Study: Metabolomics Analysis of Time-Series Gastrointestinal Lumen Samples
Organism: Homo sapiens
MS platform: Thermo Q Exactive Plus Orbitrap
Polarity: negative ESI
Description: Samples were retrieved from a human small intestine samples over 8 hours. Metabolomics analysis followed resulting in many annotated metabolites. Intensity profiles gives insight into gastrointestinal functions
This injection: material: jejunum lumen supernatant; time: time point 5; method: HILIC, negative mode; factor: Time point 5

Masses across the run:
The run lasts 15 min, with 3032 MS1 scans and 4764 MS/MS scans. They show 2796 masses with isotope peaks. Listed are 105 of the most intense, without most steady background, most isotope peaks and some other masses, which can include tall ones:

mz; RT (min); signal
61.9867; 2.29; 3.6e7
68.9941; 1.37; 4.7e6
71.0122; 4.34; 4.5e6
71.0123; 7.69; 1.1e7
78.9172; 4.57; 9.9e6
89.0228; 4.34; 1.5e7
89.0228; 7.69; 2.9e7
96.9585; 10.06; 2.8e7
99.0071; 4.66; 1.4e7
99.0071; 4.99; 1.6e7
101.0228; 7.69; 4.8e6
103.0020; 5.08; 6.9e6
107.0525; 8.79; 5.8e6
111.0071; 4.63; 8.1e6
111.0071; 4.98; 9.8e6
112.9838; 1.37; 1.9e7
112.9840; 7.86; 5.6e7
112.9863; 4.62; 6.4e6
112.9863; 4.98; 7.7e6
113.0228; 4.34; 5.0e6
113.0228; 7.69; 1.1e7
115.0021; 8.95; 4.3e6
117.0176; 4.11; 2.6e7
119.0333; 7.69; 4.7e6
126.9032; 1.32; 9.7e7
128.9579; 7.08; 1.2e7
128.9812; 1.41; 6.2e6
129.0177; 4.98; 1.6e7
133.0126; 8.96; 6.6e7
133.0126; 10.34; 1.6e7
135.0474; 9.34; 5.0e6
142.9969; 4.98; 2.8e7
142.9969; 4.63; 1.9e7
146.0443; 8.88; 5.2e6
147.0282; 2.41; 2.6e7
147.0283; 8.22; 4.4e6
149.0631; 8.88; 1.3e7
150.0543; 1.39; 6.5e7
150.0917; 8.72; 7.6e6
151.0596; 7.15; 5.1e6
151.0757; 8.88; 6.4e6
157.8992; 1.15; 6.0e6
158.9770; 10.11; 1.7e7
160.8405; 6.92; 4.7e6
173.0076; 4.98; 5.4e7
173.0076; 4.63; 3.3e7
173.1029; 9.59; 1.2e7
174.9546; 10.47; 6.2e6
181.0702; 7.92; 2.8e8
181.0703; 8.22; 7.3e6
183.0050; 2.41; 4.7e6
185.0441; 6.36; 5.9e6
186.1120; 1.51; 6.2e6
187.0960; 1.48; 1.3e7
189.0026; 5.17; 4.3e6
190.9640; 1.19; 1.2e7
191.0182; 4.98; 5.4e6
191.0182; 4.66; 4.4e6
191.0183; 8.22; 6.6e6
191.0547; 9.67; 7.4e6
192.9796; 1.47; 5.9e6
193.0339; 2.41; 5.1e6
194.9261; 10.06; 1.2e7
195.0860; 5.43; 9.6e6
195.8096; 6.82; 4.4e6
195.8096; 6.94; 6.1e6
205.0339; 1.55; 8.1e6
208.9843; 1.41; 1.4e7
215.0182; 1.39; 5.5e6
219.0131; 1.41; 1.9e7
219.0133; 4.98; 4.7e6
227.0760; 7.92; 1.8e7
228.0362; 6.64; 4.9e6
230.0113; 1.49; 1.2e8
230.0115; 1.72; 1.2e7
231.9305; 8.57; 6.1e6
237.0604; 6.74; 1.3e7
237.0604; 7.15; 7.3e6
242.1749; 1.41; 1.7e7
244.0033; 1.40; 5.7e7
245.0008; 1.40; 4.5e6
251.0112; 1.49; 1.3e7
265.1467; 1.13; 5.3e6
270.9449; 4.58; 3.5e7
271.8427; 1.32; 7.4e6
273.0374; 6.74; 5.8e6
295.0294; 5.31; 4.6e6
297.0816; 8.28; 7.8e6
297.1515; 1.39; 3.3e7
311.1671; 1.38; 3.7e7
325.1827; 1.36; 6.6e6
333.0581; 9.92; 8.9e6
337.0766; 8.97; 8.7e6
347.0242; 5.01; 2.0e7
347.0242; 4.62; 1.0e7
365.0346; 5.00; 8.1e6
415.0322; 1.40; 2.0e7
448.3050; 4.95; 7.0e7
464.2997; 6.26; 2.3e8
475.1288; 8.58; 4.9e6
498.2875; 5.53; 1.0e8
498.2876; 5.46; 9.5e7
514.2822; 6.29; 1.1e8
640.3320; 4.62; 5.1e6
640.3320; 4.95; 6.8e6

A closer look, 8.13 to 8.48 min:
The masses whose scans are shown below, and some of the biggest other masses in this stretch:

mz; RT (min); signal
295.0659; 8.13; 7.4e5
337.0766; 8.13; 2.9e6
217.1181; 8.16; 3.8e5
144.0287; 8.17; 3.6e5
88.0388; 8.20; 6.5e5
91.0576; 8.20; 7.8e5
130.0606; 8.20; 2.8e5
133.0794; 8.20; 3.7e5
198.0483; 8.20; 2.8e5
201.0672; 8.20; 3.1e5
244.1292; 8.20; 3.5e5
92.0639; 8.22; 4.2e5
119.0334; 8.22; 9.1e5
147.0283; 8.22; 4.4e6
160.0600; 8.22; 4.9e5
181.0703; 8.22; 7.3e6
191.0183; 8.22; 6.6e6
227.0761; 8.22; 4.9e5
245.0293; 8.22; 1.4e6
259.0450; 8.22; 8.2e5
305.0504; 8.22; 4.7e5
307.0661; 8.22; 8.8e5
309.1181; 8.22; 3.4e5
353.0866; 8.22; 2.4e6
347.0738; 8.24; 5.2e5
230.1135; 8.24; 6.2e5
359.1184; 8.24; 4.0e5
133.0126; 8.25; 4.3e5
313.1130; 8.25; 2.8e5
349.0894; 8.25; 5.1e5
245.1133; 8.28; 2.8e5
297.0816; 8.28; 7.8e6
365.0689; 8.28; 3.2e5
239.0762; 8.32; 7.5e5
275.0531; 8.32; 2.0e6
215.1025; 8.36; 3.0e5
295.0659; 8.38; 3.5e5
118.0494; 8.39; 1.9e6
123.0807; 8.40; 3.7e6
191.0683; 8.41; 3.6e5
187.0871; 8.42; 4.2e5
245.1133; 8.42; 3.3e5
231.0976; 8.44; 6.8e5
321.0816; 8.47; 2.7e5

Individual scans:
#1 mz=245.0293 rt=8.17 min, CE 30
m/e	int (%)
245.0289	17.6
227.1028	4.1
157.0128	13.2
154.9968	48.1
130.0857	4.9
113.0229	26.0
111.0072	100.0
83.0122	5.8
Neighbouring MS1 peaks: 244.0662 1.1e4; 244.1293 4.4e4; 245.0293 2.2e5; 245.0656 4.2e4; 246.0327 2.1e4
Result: Best ion formula, uncertain: C9H9O8-.
Assigned peaks:
  245.0289 C9H9O8- (precursor)
  157.0128 C6H5O5- (loss of C3H4O3)
  113.0229 C5H5O3- (loss of C4H4O5)
  111.0072 C5H3O3- (loss of C4H6O5)
  83.0122 C4H3O2- (loss of C5H6O6)

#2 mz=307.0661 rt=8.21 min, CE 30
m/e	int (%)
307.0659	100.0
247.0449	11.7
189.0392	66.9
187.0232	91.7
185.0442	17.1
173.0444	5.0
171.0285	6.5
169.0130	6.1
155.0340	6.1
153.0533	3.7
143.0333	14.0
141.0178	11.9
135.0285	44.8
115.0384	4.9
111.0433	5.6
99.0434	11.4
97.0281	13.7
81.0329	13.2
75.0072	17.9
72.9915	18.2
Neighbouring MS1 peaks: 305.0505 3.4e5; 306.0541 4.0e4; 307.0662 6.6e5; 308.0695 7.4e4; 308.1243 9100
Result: The ion is C11H15O10-. Another ion of the same compound would help confirm this.
Assigned peaks:
  307.0659 C11H15O10- (precursor)
  247.0449 C9H11O8- (loss of C2H4O2)
  189.0392 C7H9O6- (loss of C4H6O4)
  187.0232 C7H7O6- (loss of C4H8O4)
  185.0442 C8H9O5- (loss of C3H6O5)
  173.0444 C7H9O5- (loss of C4H6O5)
  171.0285 C7H7O5- (loss of C4H8O5)
  169.0130 C7H5O5- (loss of C4H10O5)
  155.0340 C7H7O4- (loss of C4H8O6)
  153.0533 C8H9O3- (loss of C3H6O7)
  143.0333 C6H7O4- (loss of C5H8O6)
  141.0178 C6H5O4- (loss of C5H10O6)
  135.0285 C4H7O5- (loss of C7H8O5)
  115.0384 C5H7O3- (loss of C6H8O7)
  111.0433 C6H7O2- (loss of C5H8O8)
  99.0434 C5H7O2-
  97.0281 C5H5O2-
  81.0329 C5H5O-
  75.0072 C2H3O3-
  72.9915 C2HO3-

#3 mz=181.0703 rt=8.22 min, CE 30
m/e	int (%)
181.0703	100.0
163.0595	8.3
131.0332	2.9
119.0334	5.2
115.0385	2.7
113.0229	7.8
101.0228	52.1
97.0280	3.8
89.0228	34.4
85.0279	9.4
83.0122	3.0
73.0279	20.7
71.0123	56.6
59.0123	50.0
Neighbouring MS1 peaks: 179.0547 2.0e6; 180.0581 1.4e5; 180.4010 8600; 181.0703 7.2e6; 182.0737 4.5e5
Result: Tentative: Mannitol (C6H14O6, [M-H]-), OCC(O)C(O)C(O)C(O)CO, or a close isomer. No standard was run, so an isomer is possible. Belongs to Organooxygen compounds.
Assigned peaks:
  181.0703 C6H13O6- (precursor)
  163.0595 C6H11O5- (loss of H2O)
  131.0332 C5H7O4-
  119.0334 C4H7O4- (loss of C2H6O2)
  115.0385 C5H7O3-
  113.0229 C5H5O3-
  101.0228 C4H5O3-
  97.0280 C5H5O2-
  89.0228 C3H5O3- (loss of C3H8O3)
  85.0279 C4H5O2-
  83.0122 C4H3O2-
  73.0279 C3H5O2- (loss of C3H8O4)
  71.0123 C3H3O2-
  59.0123 C2H3O2- (loss of C4H10O4)

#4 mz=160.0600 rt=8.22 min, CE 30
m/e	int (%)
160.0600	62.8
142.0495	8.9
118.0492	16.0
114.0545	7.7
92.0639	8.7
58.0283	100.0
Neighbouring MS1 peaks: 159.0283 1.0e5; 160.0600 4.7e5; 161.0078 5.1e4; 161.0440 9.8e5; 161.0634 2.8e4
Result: The ion is C6H10NO4-.
Assigned peaks:
  160.0600 C6H10NO4- (precursor)
  142.0495 C6H8NO3- (loss of H2O)
  118.0492 C4H8NO3- (loss of C2H2O)
  114.0545 C5H8NO2- (loss of CH2O2)
  58.0283 C2H4NO- (loss of C4H6O3)

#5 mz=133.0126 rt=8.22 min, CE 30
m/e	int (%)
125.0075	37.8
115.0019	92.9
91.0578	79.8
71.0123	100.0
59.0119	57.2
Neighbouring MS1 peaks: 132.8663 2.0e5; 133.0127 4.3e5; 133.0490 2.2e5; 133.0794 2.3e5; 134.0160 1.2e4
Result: The ion is C4H5O5-.
Assigned peaks:
  115.0019 C4H3O4- (loss of H2O)
  71.0123 C3H3O2- (loss of CH2O3)
  59.0119 C2H3O2- (loss of C2H2O3)

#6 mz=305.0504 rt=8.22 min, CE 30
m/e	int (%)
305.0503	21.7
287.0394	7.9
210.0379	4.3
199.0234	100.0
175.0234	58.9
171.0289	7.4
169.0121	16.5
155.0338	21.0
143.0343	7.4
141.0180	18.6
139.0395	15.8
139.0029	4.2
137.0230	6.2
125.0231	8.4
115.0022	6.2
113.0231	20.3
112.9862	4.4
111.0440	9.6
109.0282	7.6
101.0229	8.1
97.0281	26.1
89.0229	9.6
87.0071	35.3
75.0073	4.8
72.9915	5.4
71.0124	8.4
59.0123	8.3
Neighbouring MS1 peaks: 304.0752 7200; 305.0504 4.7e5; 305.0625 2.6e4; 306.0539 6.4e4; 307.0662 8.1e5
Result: Best ion formula, uncertain: C9H12F3O8-. Another ion of the same compound would help confirm this.
Assigned peaks:
  101.0229 C4H5O3-
  89.0229 C3H5O3-
  75.0073 C2H3O3-
  59.0123 C2H3O2-

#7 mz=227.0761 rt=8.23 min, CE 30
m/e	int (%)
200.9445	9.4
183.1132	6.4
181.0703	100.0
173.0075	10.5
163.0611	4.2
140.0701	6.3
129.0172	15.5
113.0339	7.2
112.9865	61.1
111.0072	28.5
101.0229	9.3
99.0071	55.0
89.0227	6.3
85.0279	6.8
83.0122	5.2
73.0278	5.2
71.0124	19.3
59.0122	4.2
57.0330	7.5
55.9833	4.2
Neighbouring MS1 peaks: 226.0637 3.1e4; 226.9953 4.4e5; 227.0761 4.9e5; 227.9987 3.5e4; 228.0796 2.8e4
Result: Appears at about the same time as scan 3, and together they fit one molecule, C6H14O6, as [M-H]- there and [M+HCOO]- here. That would make the ion C7H15O8-.
Assigned peaks:
  181.0703 C6H13O6- (loss of CH2O2)
  163.0611 C6H11O5- (loss of CH2O2 + H2O)
  129.0172 C5H5O4-
  112.9865 C4HO4-
  111.0072 C5H3O3-
  101.0229 C4H5O3-
  99.0071 C4H3O3-
  89.0227 C3H5O3- (loss of C4H10O5)
  85.0279 C4H5O2-
  83.0122 C4H3O2-
  73.0278 C3H5O2- (loss of C4H10O6)
  71.0124 C3H3O2-
  59.0122 C2H3O2- (loss of C5H12O6)
  57.0330 C3H5O- (loss of C4H10O7)

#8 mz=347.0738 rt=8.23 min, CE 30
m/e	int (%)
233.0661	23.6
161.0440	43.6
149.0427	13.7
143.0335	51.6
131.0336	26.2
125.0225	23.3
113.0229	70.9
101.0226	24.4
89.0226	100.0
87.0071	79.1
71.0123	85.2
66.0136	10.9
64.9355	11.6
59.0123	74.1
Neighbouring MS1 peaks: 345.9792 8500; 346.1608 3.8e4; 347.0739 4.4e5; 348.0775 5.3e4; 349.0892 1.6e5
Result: Best ion formula, uncertain: C11H20ClO10-.
Chance of each structure for C11H20O10 [M+Cl]-:
  Arabino-galactose, OCC1OC(O)C(O)C(OC2OCC(O)C(O)C2O)C1O 4%
  Vicianose, OC1COC(OCC2OC(O)C(O)C(O)C2O)C(O)C1O 4%
  beta-Gal-(1->3)-Ara, OCC1OC(OC2C(O)COC(O)C2O)C(O)C(O)C1O 3%
  not listed 89%
Assigned peaks:
  233.0661 C9H13O7-
  161.0440 C6H9O5- (loss of C5H11ClO5)
  149.0427 C5H9O5- (loss of C6H11ClO5)
  143.0335 C6H7O4-
  131.0336 C5H7O4-
  125.0225 C6H5O3-
  113.0229 C5H5O3-
  101.0226 C4H5O3-
  89.0226 C3H5O3-
  87.0071 C3H3O3-
  71.0123 C3H3O2-
  59.0123 C2H3O2-

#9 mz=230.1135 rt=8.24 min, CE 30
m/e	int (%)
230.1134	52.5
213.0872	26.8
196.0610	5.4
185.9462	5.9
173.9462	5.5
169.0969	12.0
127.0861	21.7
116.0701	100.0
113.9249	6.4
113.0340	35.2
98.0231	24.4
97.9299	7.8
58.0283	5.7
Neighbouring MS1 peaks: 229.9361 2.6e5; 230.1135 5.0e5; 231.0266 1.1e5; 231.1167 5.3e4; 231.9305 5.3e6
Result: The ion is C9H16N3O4-. Class: Carboxylic acids and derivatives.
Assigned peaks:
  230.1134 C9H16N3O4- (precursor)
  213.0872 C9H13N2O4- (loss of NH3)
  169.0969 C8H13N2O2- (loss of CH3NO2)
  127.0861 C6H11N2O- (loss of C3H5NO3)
  116.0701 C5H10NO2- (loss of C4H6N2O2)
  113.0340 C4H5N2O2- (loss of C5H11NO2)
  98.0231 C4H4NO2- (loss of C5H12N2O2)
  58.0283 C2H4NO- (loss of C7H12N2O3)

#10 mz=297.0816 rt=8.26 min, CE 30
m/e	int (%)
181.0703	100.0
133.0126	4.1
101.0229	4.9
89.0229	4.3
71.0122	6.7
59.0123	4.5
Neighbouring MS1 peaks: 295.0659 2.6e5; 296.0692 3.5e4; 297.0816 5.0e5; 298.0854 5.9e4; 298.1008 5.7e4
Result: The ion is C10H17O10-.
Assigned peaks:
  181.0703 C6H13O6- (loss of C4H4O4)
  133.0126 C4H5O5- (loss of C6H12O5)
  101.0229 C4H5O3- (loss of C6H12O7)
  89.0229 C3H5O3-
  71.0122 C3H3O2-
  59.0123 C2H3O2-

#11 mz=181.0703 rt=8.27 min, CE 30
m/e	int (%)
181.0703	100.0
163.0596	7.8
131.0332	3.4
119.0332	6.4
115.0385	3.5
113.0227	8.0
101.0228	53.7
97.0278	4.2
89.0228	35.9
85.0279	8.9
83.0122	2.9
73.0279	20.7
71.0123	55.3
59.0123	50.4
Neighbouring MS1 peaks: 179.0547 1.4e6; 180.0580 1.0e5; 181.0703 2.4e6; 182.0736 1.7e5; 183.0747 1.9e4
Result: Tentative: Mannitol (C6H14O6, [M-H]-), OCC(O)C(O)C(O)C(O)CO, or a close isomer. No standard was run, so an isomer is possible. Belongs to Organic oxygen compounds > Organooxygen compounds.
Assigned peaks:
  181.0703 C6H13O6- (precursor)
  163.0596 C6H11O5- (loss of H2O)
  131.0332 C5H7O4-
  119.0332 C4H7O4- (loss of C2H6O2)
  115.0385 C5H7O3-
  113.0227 C5H5O3-
  101.0228 C4H5O3-
  97.0278 C5H5O2-
  89.0228 C3H5O3- (loss of C3H8O3)
  85.0279 C4H5O2-
  83.0122 C4H3O2-
  73.0279 C3H5O2- (loss of C3H8O4)
  71.0123 C3H3O2-
  59.0123 C2H3O2- (loss of C4H10O4)

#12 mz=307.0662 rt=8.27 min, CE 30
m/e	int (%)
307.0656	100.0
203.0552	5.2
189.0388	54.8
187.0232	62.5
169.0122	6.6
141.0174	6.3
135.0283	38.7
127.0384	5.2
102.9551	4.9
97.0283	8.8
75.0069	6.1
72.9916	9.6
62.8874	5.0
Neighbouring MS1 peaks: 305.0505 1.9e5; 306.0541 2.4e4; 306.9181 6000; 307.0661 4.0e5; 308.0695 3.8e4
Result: The ion is C11H15O10-. Another ion of the same compound would help confirm this.
Assigned peaks:
  307.0656 C11H15O10- (precursor)
  203.0552 C8H11O6- (loss of C3H4O4)
  189.0388 C7H9O6- (loss of C4H6O4)
  187.0232 C7H7O6- (loss of C4H8O4)
  169.0122 C7H5O5- (loss of C4H10O5)
  141.0174 C6H5O4- (loss of C5H10O6)
  135.0283 C4H7O5- (loss of C7H8O5)
  127.0384 C6H7O3- (loss of C5H8O7)
  97.0283 C5H5O2-
  75.0069 C2H3O3-
  72.9916 C2HO3-

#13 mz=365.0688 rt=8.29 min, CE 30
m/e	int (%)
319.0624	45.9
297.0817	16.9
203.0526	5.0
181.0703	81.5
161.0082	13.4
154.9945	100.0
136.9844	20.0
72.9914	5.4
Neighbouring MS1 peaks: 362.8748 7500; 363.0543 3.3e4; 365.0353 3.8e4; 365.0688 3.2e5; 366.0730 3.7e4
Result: Best ion formula, uncertain: C11H18NaO12-. Another ion of the same compound would help confirm this.
Assigned peaks:
  319.0624 C10H16NaO10- (loss of CH2O2)
  297.0817 C10H17O10- (loss of CHNaO2)
  181.0703 C6H13O6- (loss of C5H5NaO6)
  161.0082 C5H5O6-
  154.9945 C4H4NaO5-
  136.9844 C4H2NaO4-

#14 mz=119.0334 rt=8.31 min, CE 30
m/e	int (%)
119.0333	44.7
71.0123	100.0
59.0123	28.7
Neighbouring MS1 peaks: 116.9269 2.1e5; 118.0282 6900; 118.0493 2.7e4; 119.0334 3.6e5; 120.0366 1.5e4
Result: Comes out with scan 11, which has this ion among its fragments, so it may be a piece broken off in the ion source. From this scan alone: The ion is C4H7O4-.
Assigned peaks:
  119.0333 C4H7O4- (precursor)
  71.0123 C3H3O2- (loss of CH4O2)
  59.0123 C2H3O2- (loss of C2H4O2)

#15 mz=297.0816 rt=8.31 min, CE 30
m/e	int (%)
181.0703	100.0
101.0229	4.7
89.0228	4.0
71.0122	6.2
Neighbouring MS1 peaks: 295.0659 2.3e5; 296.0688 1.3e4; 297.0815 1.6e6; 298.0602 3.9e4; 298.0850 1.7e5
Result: C10H17O10-; most likely C10H18O10 as [M-H]-. No structure assigned.
Chance of each structure for C10H18O10 [M-H]-:
  O=C(O)CC(OCC(O)C(O)C(O)C(O)CO)C(=O)O 25%
  O=C(O)CC(O)C(=O)OCC(O)C(O)C(O)C(O)CO 22%
  O=C(CC(O)C(=O)O)OCC(O)C(O)C(O)C(O)CO 11%
  not listed 42%
Assigned peaks:
  181.0703 C6H13O6- (loss of C4H4O4)
  101.0229 C4H5O3- (loss of C6H12O7)
  89.0228 C3H5O3-
  71.0122 C3H3O2-

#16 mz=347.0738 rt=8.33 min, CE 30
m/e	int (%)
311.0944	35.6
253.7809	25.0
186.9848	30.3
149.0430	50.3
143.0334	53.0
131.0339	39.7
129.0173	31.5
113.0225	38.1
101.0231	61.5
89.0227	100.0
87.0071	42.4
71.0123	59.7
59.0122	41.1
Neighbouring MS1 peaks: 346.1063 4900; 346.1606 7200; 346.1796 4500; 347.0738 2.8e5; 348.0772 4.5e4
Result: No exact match. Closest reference: Palatinose, OCC1OC(OCC2OC(O)(CO)C(O)C2O)C(O)C(O)C1O ([M+Cl]- 377.0856), shifted by -30.0106 (-CH2O). (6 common, 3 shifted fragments) So [M+Cl]- of C11H20O10. Treat the relationship as a lead only.
Assigned peaks:
  311.0944 C11H19O10- (loss of HCl)
  149.0430 C5H9O5- (loss of C6H11ClO5)
  143.0334 C6H7O4-
  131.0339 C5H7O4-
  113.0225 C5H5O3-
  101.0231 C4H5O3-
  89.0227 C3H5O3-
  71.0123 C3H3O2-
  59.0122 C2H3O2-

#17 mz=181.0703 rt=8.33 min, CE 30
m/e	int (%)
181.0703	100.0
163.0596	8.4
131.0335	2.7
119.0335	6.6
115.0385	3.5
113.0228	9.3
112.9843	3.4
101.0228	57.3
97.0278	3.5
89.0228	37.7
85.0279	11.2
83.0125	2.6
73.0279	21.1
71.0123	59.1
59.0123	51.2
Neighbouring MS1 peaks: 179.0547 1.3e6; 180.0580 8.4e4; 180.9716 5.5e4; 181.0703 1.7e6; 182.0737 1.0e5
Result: Formula C6H14O6, ion [M-H]-. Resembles Mannitol (OCC(O)C(O)C(O)C(O)CO) but not peak for peak; possibly an isomer. (Organic oxygen compounds / Organooxygen compounds).
Assigned peaks:
  181.0703 C6H13O6- (precursor)
  163.0596 C6H11O5- (loss of H2O)
  131.0335 C5H7O4-
  119.0335 C4H7O4- (loss of C2H6O2)
  115.0385 C5H7O3-
  113.0228 C5H5O3-
  101.0228 C4H5O3-
  97.0278 C5H5O2-
  89.0228 C3H5O3- (loss of C3H8O3)
  85.0279 C4H5O2-
  83.0125 C4H3O2-
  73.0279 C3H5O2- (loss of C3H8O4)
  71.0123 C3H3O2-
  59.0123 C2H3O2- (loss of C4H10O4)

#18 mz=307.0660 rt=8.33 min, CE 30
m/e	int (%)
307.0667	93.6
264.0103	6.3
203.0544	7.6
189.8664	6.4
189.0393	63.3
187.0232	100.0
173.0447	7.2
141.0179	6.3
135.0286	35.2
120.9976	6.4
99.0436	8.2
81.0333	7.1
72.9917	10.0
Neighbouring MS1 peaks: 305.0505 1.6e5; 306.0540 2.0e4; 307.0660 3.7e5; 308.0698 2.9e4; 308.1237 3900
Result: The ion is C11H15O10-. Another ion of the same compound would help confirm this.
Assigned peaks:
  307.0667 C11H15O10- (precursor)
  203.0544 C8H11O6- (loss of C3H4O4)
  189.0393 C7H9O6- (loss of C4H6O4)
  187.0232 C7H7O6- (loss of C4H8O4)
  173.0447 C7H9O5- (loss of C4H6O5)
  141.0179 C6H5O4- (loss of C5H10O6)
  135.0286 C4H7O5- (loss of C7H8O5)
  99.0436 C5H7O2-
  81.0333 C5H5O-
  72.9917 C2HO3-

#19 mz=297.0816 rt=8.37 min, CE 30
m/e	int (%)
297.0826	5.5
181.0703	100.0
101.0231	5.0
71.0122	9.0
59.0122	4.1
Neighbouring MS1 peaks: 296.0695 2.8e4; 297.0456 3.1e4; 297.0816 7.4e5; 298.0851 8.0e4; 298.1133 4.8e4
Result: C10H17O10-; most likely C10H18O10 as [M-H]-. No structure assigned.
Chance of each structure for C10H18O10 [M-H]-:
  O=C(O)CC(OCC(O)C(O)C(O)C(O)CO)C(=O)O 25%
  O=C(O)CC(O)C(=O)OCC(O)C(O)C(O)C(O)CO 22%
  O=C(CC(O)C(=O)O)OCC(O)C(O)C(O)C(O)CO 11%
  not listed 42%
Assigned peaks:
  297.0826 C10H17O10- (precursor)
  181.0703 C6H13O6- (loss of C4H4O4)
  101.0231 C4H5O3- (loss of C6H12O7)
  71.0122 C3H3O2-
  59.0122 C2H3O2-

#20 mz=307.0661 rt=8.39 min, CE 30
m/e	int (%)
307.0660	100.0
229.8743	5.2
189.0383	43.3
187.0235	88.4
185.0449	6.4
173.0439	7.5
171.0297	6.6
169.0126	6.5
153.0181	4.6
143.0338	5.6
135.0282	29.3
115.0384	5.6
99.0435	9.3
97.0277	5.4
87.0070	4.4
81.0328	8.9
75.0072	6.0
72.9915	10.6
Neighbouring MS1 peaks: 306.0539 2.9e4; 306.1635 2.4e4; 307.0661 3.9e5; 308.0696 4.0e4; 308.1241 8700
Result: The ion is C11H15O10-. Another ion of the same compound would help confirm this.
Assigned peaks:
  307.0660 C11H15O10- (precursor)
  189.0383 C7H9O6- (loss of C4H6O4)
  187.0235 C7H7O6- (loss of C4H8O4)
  185.0449 C8H9O5- (loss of C3H6O5)
  173.0439 C7H9O5- (loss of C4H6O5)
  171.0297 C7H7O5- (loss of C4H8O5)
  169.0126 C7H5O5- (loss of C4H10O5)
  153.0181 C7H5O4- (loss of C4H10O6)
  143.0338 C6H7O4- (loss of C5H8O6)
  135.0282 C4H7O5- (loss of C7H8O5)
  115.0384 C5H7O3- (loss of C6H8O7)
  99.0435 C5H7O2-
  97.0277 C5H5O2-
  87.0070 C3H3O3-
  81.0328 C5H5O-
  75.0072 C2H3O3-
  72.9915 C2HO3-

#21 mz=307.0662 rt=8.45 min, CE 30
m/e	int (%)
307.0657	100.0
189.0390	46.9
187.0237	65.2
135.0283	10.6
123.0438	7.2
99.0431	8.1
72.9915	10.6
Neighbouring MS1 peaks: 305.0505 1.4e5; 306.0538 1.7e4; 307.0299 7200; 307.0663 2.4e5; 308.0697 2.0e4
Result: The ion is C11H15O10-. Another ion of the same compound would help confirm this.
Assigned peaks:
  307.0657 C11H15O10- (precursor)
  189.0390 C7H9O6- (loss of C4H6O4)
  187.0237 C7H7O6- (loss of C4H8O4)
  135.0283 C4H7O5- (loss of C7H8O5)
  123.0438 C7H7O2- (loss of C4H8O8)
  99.0431 C5H7O2-
  72.9915 C2HO3-

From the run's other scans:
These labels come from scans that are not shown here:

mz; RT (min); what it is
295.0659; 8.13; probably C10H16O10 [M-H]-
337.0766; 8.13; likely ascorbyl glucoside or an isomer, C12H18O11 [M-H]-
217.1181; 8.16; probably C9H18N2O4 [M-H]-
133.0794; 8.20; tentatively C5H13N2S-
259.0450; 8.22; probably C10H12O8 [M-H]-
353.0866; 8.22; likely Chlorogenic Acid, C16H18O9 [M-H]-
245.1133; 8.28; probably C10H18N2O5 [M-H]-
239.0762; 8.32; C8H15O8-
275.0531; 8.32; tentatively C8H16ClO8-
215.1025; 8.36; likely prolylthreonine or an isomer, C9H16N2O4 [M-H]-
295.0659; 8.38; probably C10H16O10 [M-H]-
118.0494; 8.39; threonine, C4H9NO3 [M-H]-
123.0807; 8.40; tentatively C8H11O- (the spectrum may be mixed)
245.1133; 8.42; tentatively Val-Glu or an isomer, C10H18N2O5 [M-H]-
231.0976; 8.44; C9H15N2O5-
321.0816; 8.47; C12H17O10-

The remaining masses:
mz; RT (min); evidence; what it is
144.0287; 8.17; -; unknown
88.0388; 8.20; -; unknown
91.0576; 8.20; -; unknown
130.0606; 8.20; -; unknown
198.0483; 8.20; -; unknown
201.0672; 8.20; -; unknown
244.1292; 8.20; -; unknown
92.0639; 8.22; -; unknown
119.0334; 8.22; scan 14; C4H7O4-
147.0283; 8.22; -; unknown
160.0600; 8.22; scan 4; C6H10NO4-
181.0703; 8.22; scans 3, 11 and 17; tentatively Mannitol or an isomer, C6H14O6 [M-H]-
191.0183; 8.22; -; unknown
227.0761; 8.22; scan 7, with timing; probably [M+HCOO]- of the molecule that gives 181.0703 (tentatively Mannitol or an isomer)
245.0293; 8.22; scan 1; tentatively C9H9O8-
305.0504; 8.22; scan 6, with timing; tentatively C9H12F3O8-, though it may just be [M+HCOO]- of the molecule that gives 259.0450 (C10H12O8)
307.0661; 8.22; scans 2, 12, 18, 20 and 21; probably C11H15O10-
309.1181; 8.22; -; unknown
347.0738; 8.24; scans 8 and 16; probably C11H20O10 [M+Cl]-
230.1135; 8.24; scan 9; C9H16N3O4-
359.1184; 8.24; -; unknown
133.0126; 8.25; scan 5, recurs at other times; C4H5O5- (perhaps background, or a peak's tail)
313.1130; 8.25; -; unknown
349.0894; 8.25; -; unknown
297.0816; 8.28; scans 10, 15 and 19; probably C10H18O10 [M-H]-
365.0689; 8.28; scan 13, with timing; probably [M-H+HCOONa]- of the molecule that gives 297.0816 (C10H18O10)
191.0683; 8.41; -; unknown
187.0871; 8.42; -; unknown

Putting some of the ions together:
- At 8.22 min, 2 masses probably come from one molecule, tentatively Mannitol or an isomer (C6H14O6): 181.0703 [M-H]- and 227.0761 [M+HCOO]-.
- At 8.28 min, 2 masses probably come from one molecule, C10H18O10: 297.0816 [M-H]- and 365.0689 [M-H+HCOONa]-.